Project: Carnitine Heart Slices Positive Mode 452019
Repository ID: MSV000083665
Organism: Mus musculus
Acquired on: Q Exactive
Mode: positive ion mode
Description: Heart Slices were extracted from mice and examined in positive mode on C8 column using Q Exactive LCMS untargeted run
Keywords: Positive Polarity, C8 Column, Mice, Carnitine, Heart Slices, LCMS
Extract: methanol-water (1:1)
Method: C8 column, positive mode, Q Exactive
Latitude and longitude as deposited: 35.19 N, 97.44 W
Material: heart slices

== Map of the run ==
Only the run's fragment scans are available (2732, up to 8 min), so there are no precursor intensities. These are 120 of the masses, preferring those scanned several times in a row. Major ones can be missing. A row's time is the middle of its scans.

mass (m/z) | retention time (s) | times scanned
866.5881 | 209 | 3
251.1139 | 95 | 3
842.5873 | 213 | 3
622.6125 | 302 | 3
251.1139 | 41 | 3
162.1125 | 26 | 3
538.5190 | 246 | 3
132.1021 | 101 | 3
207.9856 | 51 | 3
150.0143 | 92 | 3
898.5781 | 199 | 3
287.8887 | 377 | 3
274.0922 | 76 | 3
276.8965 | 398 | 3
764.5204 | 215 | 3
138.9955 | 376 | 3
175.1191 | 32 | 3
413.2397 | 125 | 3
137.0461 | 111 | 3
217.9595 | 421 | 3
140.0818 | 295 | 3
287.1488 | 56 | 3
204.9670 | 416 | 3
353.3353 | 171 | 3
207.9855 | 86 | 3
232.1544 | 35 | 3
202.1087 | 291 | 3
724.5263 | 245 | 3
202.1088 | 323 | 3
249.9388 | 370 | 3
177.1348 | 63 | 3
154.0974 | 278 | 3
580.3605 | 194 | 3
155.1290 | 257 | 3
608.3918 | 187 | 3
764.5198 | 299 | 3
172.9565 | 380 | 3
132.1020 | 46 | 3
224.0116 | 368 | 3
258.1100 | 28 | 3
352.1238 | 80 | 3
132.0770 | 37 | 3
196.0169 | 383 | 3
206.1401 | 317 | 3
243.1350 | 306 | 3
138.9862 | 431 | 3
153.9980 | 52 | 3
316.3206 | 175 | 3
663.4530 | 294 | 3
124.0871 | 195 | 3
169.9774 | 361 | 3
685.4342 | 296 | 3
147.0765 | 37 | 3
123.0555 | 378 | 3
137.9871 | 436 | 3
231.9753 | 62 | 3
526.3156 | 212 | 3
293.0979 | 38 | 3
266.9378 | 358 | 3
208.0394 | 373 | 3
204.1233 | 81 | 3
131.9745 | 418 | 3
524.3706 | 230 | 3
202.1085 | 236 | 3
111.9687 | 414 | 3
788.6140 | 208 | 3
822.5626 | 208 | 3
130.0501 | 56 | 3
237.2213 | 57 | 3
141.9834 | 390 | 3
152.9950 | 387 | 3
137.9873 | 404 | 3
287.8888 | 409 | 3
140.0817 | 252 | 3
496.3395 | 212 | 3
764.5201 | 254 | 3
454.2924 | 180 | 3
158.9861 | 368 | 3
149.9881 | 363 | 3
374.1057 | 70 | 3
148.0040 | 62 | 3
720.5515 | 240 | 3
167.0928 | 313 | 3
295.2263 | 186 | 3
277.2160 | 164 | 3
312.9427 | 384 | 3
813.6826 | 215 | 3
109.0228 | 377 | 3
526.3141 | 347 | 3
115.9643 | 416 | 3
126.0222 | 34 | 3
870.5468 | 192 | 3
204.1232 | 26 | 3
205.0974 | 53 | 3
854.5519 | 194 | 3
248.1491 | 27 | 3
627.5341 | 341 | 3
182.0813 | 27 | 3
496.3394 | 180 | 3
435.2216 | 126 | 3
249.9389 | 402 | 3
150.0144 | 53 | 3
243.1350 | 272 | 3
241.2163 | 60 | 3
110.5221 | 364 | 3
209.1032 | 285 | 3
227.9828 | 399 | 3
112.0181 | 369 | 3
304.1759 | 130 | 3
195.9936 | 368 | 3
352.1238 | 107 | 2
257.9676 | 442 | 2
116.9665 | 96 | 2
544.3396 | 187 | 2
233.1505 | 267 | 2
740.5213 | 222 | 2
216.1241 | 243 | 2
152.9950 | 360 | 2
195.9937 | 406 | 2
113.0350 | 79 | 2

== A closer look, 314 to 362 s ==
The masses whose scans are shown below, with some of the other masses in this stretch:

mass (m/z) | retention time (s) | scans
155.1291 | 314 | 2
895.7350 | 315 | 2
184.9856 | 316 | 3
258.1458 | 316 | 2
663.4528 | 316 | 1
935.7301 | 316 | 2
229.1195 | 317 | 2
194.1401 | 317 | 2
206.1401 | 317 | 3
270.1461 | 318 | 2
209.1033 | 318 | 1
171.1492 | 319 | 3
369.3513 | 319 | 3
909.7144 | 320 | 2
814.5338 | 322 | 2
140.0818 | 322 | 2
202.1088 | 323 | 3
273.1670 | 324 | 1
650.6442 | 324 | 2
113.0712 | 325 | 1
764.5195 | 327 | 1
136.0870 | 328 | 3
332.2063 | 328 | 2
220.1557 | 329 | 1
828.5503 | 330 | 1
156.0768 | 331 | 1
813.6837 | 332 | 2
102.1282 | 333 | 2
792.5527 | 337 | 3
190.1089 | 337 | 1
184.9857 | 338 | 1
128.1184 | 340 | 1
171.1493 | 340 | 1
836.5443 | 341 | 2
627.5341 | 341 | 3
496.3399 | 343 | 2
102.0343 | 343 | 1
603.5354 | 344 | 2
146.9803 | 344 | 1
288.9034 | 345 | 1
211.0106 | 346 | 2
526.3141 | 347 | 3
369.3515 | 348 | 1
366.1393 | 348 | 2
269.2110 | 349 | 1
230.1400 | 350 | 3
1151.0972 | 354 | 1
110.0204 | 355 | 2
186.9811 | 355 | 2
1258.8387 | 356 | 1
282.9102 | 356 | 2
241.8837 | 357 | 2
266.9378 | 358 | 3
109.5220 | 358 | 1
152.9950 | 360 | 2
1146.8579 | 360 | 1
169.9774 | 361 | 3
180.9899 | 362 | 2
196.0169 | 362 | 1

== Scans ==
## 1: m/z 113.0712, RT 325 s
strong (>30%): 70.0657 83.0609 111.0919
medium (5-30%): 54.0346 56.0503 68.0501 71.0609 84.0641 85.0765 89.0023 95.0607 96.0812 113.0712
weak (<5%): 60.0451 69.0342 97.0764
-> Ion C5H9N2O+, likely [M+H]+ of C5H8N2O; structure open. (p = 0.74).
Fragment ions: 113.0712: precursor; 95.0607: C5H7N2+; 85.0765: C4H9N2+; 83.0609: C4H7N2+; 71.0609: C3H7N2+; 70.0657: C4H8N+; 69.0342: C4H5O+; 68.0501: C4H6N+; 60.0451: C2H6NO+; 56.0503: C3H6N+; 54.0346: C3H4N+
Ranked candidates for C5H8N2O [M+H]+: 0.05 2H-pyrimidin-1-ylmethanol, OCN1C=CC=NC1; 0.05 3-(2-oxoethylamino)propanenitrile, N#CCCNCC=O; 0.90 something else

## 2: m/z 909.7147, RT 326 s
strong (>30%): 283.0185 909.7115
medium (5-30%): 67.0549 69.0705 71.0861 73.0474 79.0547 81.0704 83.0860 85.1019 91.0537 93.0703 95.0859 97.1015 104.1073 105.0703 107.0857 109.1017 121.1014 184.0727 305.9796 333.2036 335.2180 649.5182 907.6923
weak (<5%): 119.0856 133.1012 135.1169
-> Fragments with one fitting formula: 135.1169 C10H15+, 133.1012 C10H13+, 121.1014 C9H13+, 119.0856 C9H11+, 109.1017 C8H13+, 107.0857 C8H11+, 105.0703 C8H9+, 104.1073 C5H14NO+, 97.1015 C7H13+, 95.0859 C7H11+, 93.0703 C7H9+, 85.1019 C6H13+, 83.0860 C6H11+, 81.0704 C6H9+, 79.0547 C6H7+, 71.0861 C5H11+, 69.0705 C5H9+, 67.0549 C5H7+. Possible markers: 104.1073 (choline).

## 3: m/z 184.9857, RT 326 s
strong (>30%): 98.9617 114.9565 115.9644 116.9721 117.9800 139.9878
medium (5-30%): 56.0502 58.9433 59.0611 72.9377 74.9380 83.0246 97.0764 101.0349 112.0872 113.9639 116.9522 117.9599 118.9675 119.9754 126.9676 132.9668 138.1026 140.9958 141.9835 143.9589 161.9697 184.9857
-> Reads as inorganic or metal-containing ion. (p = 0.80)

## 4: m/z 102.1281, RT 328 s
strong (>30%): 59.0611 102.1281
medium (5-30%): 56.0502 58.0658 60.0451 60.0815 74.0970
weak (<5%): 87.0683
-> Ion formula C6H16N+; adduct and structure open. A better scan would help confirm this. Much of the strong signal is not assigned to this ion.

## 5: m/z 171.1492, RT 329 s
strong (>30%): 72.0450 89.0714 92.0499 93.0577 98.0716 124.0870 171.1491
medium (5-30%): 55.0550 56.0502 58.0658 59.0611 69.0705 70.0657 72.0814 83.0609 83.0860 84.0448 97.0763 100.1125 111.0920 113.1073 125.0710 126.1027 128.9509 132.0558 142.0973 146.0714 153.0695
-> Ion C9H19N2O+, likely [M+H]+ of C9H18N2O; structure open. (p = 0.85).
Fragment ions: 171.1491: precursor; 113.1073: C6H13N2+; 111.0920: C6H11N2+; 100.1125: C6H14N+; 97.0763: C5H9N2+; 93.0577: C6H7N+•; 92.0499: C6H6N+; 89.0714: C3H9N2O+; 84.0448: C4H6NO+; 83.0860: C6H11+; 83.0609: C4H7N2+; 72.0814: C4H10N+; 72.0450: C3H6NO+; 70.0657: C4H8N+; 69.0705: C5H9+; 59.0611: C2H7N2+; 58.0658: C3H8N+; 56.0502: C3H6N+; 55.0550: C4H7+
Ranked candidates for C9H18N2O [M+H]+: 0.34 3-Cyclohexyl-1,1-dimethylurea, CN(C)C(=O)NC1CCCCC1; 0.66 something else

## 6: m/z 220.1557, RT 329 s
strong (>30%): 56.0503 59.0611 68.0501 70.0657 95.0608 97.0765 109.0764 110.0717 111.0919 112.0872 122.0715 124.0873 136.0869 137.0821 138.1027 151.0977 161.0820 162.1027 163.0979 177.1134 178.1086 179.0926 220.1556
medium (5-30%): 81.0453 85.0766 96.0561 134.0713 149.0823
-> Tentative composition C11H18N5+. (p = 0.52).
Fragment ions: 220.1556: precursor; 178.1086: C8H12N5+; 163.0979: C8H11N4+; 162.1027: C9H12N3+; 161.0820: C8H9N4+; 151.0977: C7H11N4+; 149.0823: C7H9N4+; 138.1027: C7H12N3+; 137.0821: C6H9N4+; 136.0869: C7H10N3+; 134.0713: C7H8N3+; 124.0873: C6H10N3+; 122.0715: C6H8N3+; 112.0872: C5H10N3+; 111.0919: C6H11N2+; 110.0717: C5H8N3+; 109.0764: C6H9N2+; 97.0765: C5H9N2+; 96.0561: C4H6N3+; 95.0608: C5H7N2+; 85.0766: C4H9N2+; 81.0453: C4H5N2+; 70.0657: C4H8N+; 68.0501: C4H6N+; 59.0611: C2H7N2+; 56.0503: C3H6N+

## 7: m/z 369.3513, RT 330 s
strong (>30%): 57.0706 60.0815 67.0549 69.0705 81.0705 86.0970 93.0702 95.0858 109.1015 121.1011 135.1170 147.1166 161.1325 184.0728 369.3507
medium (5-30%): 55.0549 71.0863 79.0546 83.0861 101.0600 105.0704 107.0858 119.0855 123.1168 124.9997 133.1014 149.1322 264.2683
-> Fragments with one fitting formula: 161.1325 C12H17+, 149.1322 C11H17+, 147.1166 C11H15+, 135.1170 C10H15+, 133.1014 C10H13+, 123.1168 C9H15+, 121.1011 C9H13+, 119.0855 C9H11+, 109.1015 C8H13+, 107.0858 C8H11+, 105.0704 C8H9+, 101.0600 C5H9O2+, 95.0858 C7H11+, 93.0702 C7H9+, 86.0970 C5H12N+, 83.0861 C6H11+, 81.0705 C6H9+, 79.0546 C6H7+, 71.0863 C5H11+, 69.0705 C5H9+, 67.0549 C5H7+, 60.0815 C3H10N+, 57.0706 C4H9+, 55.0549 C4H7+.

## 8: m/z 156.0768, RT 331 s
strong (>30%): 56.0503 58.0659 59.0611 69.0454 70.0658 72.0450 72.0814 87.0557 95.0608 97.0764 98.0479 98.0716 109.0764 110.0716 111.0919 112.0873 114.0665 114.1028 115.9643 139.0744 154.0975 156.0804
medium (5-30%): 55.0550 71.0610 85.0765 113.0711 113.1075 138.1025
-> Ion formula C6H10N3O2+; adduct and structure open. (p = 0.94).
Fragment ions: 139.0744: C6H9N3O+•; 114.0665: C4H8N3O+; 113.0711: C5H9N2O+; 112.0873: C5H10N3+; 110.0716: C5H8N3+; 98.0716: C4H8N3+; 97.0764: C5H9N2+; 95.0608: C5H7N2+; 87.0557: C3H7N2O+; 85.0765: C4H9N2+; 72.0814: C4H10N+; 72.0450: C3H6NO+; 71.0610: C3H7N2+; 70.0658: C4H8N+; 69.0454: C3H5N2+; 59.0611: C2H7N2+; 58.0659: C3H8N+; 56.0503: C3H6N+; 55.0550: C4H7+

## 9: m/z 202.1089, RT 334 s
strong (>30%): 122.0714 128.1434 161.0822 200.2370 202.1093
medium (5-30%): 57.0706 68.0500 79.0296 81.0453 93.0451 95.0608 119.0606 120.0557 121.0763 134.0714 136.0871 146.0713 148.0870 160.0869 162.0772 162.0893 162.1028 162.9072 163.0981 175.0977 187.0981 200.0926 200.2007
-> Ion formula C10H12N5+; adduct and structure open. A better scan would help confirm this. (p = 0.96).
Fragment ions: 202.1093: precursor; 175.0977: C9H11N4+; 163.0981: C8H11N4+; 162.1028: C9H12N3+; 162.0772: C7H8N5+; 161.0822: C8H9N4+; 160.0869: C9H10N3+; 148.0870: C8H10N3+; 146.0713: C8H8N3+; 136.0871: C7H10N3+; 134.0714: C7H8N3+; 122.0714: C6H8N3+; 121.0763: C7H9N2+; 120.0557: C6H6N3+; 119.0606: C7H7N2+; 95.0608: C5H7N2+; 93.0451: C5H5N2+; 81.0453: C4H5N2+; 79.0296: C4H3N2+; 68.0500: C4H6N+; 57.0706: C4H9+

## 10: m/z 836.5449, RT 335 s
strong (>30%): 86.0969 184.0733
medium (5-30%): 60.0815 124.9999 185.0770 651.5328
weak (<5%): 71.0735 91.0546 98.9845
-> Ion C46H79NO10P+, likely [M+H]+ of C46H78NO10P; structure open. A better scan would help confirm this. (p = 0.86).
Fragment ions: 184.0733: C5H15NO4P+; 124.9999: C2H6O4P+; 86.0969: C5H12N+; 60.0815: C3H10N+

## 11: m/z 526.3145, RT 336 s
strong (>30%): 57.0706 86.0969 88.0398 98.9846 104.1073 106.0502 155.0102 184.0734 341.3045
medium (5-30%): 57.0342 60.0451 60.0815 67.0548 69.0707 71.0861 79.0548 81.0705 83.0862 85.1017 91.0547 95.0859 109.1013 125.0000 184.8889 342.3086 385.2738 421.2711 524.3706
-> Tentative composition C24H49NO9P+. (p = 0.85).
Fragment ions: 421.2711: C21H42O6P+; 385.2738: C18H42O6P+; 184.0734: C5H15NO4P+; 155.0102: C3H8O5P+; 125.0000: C2H6O4P+; 109.1013: C8H13+; 106.0502: C3H8NO3+; 104.1073: C5H14NO+; 98.9846: H4O4P+; 95.0859: C7H11+; 91.0547: C7H7+; 88.0398: C3H6NO2+; 86.0969: C5H12N+; 85.1017: C6H13+; 83.0862: C6H11+; 81.0705: C6H9+; 79.0548: C6H7+; 71.0861: C5H11+; 69.0707: C5H9+; 67.0548: C5H7+; 60.0815: C3H10N+; 60.0451: C2H6NO+; 57.0706: C4H9+; 57.0342: C3H5O+

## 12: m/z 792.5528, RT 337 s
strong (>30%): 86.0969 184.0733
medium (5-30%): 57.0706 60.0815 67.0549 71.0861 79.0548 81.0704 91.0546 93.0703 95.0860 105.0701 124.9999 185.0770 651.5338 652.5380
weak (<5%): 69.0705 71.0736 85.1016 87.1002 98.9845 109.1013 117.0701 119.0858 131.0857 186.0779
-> Tentative composition C45H79NO8P+. (p = 0.85).
Fragment ions: 184.0733: C5H15NO4P+; 124.9999: C2H6O4P+; 117.0701: C9H9+; 105.0701: C8H9+; 98.9845: H4O4P+; 95.0860: C7H11+; 93.0703: C7H9+; 91.0546: C7H7+; 86.0969: C5H12N+; 81.0704: C6H9+; 79.0548: C6H7+; 71.0861: C5H11+; 69.0705: C5H9+; 67.0549: C5H7+; 60.0815: C3H10N+; 57.0706: C4H9+

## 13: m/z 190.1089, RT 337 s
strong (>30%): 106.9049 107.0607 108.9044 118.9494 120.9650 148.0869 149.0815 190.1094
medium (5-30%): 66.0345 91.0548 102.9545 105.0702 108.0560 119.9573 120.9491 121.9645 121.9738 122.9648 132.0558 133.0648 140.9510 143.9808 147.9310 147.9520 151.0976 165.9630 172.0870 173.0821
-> Tentative composition C9H12N5+. A better scan would help confirm this.

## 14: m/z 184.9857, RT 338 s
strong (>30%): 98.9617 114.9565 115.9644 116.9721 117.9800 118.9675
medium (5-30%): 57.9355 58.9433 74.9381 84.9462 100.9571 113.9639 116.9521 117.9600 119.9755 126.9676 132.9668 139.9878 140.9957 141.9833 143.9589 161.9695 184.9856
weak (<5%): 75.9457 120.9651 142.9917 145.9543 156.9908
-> Reads as inorganic or metal-containing ion. (p = 0.80)

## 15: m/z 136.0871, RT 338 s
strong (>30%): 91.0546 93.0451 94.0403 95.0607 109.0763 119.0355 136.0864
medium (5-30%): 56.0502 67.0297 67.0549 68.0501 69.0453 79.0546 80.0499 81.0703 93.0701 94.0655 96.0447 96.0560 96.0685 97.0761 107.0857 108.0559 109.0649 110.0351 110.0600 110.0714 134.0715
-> Ion formula C7H10N3+; adduct and structure open. (p = 0.96).
Fragment ions: 136.0864: precursor; 110.0714: C5H8N3+; 109.0763: C6H9N2+; 108.0559: C5H6N3+; 97.0761: C5H9N2+; 96.0560: C4H6N3+; 95.0607: C5H7N2+; 94.0655: C6H8N+; 94.0403: C4H4N3+; 93.0451: C5H5N2+; 81.0703: C6H9+; 80.0499: C5H6N+; 79.0546: C6H7+; 69.0453: C3H5N2+; 68.0501: C4H6N+; 67.0549: C5H7+; 67.0297: C3H3N2+; 56.0502: C3H6N+

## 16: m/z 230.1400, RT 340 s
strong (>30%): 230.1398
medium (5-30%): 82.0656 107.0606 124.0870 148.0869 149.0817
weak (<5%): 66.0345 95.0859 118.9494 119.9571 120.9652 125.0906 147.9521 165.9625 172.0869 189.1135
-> Tentative composition C12H16N5+. (p = 0.76).
Fragment ions: 230.1398: precursor; 189.1135: C10H13N4+; 149.0817: C7H9N4+; 148.0869: C8H10N3+; 124.0870: C6H10N3+; 107.0606: C6H7N2+; 82.0656: C5H8N+; 66.0345: C4H4N+

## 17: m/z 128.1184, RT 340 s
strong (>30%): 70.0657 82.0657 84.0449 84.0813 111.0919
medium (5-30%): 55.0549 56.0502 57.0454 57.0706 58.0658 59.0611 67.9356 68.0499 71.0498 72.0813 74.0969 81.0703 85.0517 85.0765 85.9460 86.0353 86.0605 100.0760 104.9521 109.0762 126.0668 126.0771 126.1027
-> Ion formula C6H14N3+; adduct and structure open. (p = 0.99).
Fragment ions: 111.0919: C6H11N2+; 85.0765: C4H9N2+; 84.0813: C5H10N+; 82.0657: C5H8N+; 74.0969: C4H12N+; 72.0813: C4H10N+; 70.0657: C4H8N+; 68.0499: C4H6N+; 59.0611: C2H7N2+; 58.0658: C3H8N+; 57.0706: C4H9+; 57.0454: C2H5N2+; 56.0502: C3H6N+; 55.0549: C4H7+

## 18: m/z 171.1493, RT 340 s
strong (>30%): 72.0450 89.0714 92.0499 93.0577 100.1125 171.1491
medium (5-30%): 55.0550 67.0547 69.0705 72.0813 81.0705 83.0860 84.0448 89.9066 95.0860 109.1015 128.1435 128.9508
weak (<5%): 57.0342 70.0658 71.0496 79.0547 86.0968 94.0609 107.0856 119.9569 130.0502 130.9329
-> Ion C9H19N2O+, likely [M+H]+ of C9H18N2O; structure open. (p = 0.80).
Fragment ions: 171.1491: precursor; 128.1435: C8H18N+; 109.1015: C8H13+; 107.0856: C8H11+; 100.1125: C6H14N+; 95.0860: C7H11+; 93.0577: C6H7N+•; 92.0499: C6H6N+; 89.0714: C3H9N2O+; 86.0968: C5H12N+; 84.0448: C4H6NO+; 83.0860: C6H11+; 81.0705: C6H9+; 79.0547: C6H7+; 72.0813: C4H10N+; 72.0450: C3H6NO+; 71.0496: C4H7O+; 70.0658: C4H8N+; 69.0705: C5H9+; 67.0547: C5H7+; 55.0550: C4H7+

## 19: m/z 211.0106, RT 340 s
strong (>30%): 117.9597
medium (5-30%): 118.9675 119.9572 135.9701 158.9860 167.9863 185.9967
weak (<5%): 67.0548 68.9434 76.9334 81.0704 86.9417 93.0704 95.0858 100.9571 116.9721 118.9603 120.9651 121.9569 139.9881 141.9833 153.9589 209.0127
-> Reads as inorganic or metal-containing ion. (p = 0.80)

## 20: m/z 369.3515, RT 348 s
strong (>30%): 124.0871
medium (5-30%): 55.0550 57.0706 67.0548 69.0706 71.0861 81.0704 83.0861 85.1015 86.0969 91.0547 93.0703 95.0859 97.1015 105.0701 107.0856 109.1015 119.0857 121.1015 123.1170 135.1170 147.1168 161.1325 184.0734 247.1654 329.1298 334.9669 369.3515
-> Tentative composition C27H45+. (p = 0.76).
Fragment ions: 369.3515: precursor; 161.1325: C12H17+; 147.1168: C11H15+; 135.1170: C10H15+; 123.1170: C9H15+; 121.1015: C9H13+; 119.0857: C9H11+; 109.1015: C8H13+; 107.0856: C8H11+; 105.0701: C8H9+; 97.1015: C7H13+; 95.0859: C7H11+; 93.0703: C7H9+; 91.0547: C7H7+; 85.1015: C6H13+; 83.0861: C6H11+; 81.0704: C6H9+; 71.0861: C5H11+; 69.0706: C5H9+; 67.0548: C5H7+; 57.0706: C4H9+; 55.0550: C4H7+

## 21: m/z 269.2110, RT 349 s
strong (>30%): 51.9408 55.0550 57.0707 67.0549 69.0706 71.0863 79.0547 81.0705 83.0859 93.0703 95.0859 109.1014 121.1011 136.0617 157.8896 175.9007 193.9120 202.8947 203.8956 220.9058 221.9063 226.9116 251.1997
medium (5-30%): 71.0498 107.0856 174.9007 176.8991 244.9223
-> Ion formula C16H29O3+; adduct and structure open.

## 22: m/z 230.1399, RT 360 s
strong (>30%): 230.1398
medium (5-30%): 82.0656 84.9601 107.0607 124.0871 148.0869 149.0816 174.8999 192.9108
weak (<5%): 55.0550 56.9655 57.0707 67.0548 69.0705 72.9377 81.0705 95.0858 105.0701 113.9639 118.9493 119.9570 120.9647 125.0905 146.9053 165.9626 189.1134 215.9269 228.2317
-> Tentative composition C12H16N5+. (p = 0.79).
Fragment ions: 230.1398: precursor; 189.1134: C10H13N4+; 149.0816: C7H9N4+; 148.0869: C8H10N3+; 124.0871: C6H10N3+; 107.0607: C6H7N2+; 105.0701: C8H9+; 95.0858: C7H11+; 82.0656: C5H8N+; 81.0705: C6H9+; 69.0705: C5H9+; 67.0548: C5H7+; 57.0707: C4H9+; 55.0550: C4H7+

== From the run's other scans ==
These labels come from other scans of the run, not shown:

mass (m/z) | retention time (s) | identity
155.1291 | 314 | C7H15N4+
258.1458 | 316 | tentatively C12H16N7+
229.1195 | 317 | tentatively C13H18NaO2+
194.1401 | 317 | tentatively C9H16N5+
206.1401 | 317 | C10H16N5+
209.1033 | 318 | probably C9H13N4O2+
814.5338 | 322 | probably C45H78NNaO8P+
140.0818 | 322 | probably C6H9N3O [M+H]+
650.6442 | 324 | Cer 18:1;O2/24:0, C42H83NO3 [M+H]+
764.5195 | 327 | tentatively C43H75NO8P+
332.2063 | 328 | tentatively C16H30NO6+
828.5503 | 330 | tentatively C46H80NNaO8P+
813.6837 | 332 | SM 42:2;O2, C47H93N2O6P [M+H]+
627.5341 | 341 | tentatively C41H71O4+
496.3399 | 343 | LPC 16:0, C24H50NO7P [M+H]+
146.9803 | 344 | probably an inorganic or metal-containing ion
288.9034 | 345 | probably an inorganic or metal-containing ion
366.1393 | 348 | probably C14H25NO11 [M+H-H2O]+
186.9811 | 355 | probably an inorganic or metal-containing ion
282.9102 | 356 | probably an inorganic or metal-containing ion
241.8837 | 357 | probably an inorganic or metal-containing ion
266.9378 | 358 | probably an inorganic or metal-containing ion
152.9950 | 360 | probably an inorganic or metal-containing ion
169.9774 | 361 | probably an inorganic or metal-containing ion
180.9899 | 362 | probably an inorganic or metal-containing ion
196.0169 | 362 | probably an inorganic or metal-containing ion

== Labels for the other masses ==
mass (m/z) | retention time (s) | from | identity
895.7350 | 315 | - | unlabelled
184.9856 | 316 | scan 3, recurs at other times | probably an inorganic or metal-containing ion (perhaps background, or a peak's tail)
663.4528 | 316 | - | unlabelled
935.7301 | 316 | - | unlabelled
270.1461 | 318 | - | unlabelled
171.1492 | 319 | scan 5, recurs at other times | probably C9H18N2O [M+H]+ (perhaps background, or a peak's tail)
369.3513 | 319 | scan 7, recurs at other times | unlabelled (perhaps background, or a peak's tail)
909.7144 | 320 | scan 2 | unlabelled
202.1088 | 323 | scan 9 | probably C10H12N5+
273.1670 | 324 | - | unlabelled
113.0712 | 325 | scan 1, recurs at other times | probably C5H8N2O [M+H]+ (perhaps background, or a peak's tail)
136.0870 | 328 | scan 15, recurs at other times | C7H10N3+ (perhaps background, or a peak's tail)
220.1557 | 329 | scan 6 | tentatively C11H18N5+
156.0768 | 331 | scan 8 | C6H10N3O2+
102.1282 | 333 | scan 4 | probably C6H16N+ (the spectrum may be mixed)
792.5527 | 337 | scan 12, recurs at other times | tentatively C45H79NO8P+ (perhaps background, or a peak's tail)
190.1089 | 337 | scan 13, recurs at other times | tentatively C9H12N5+ (perhaps background, or a peak's tail)
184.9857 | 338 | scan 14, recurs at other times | probably an inorganic or metal-containing ion (perhaps background, or a peak's tail)
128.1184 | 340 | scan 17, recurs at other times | C6H14N3+ (perhaps background, or a peak's tail)
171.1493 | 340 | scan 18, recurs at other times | probably C9H18N2O [M+H]+ (perhaps background, or a peak's tail)
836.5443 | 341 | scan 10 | probably C46H78NO10P [M+H]+
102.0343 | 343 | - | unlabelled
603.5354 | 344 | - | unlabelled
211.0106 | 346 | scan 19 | probably an inorganic or metal-containing ion
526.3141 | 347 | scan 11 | tentatively C24H49NO9P+
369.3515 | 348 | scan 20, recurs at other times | tentatively C27H45+ (perhaps background, or a peak's tail)
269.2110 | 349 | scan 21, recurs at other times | probably C16H29O3+ (perhaps background, or a peak's tail)
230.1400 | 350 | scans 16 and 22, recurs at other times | tentatively C12H16N5+ (perhaps background, or a peak's tail)
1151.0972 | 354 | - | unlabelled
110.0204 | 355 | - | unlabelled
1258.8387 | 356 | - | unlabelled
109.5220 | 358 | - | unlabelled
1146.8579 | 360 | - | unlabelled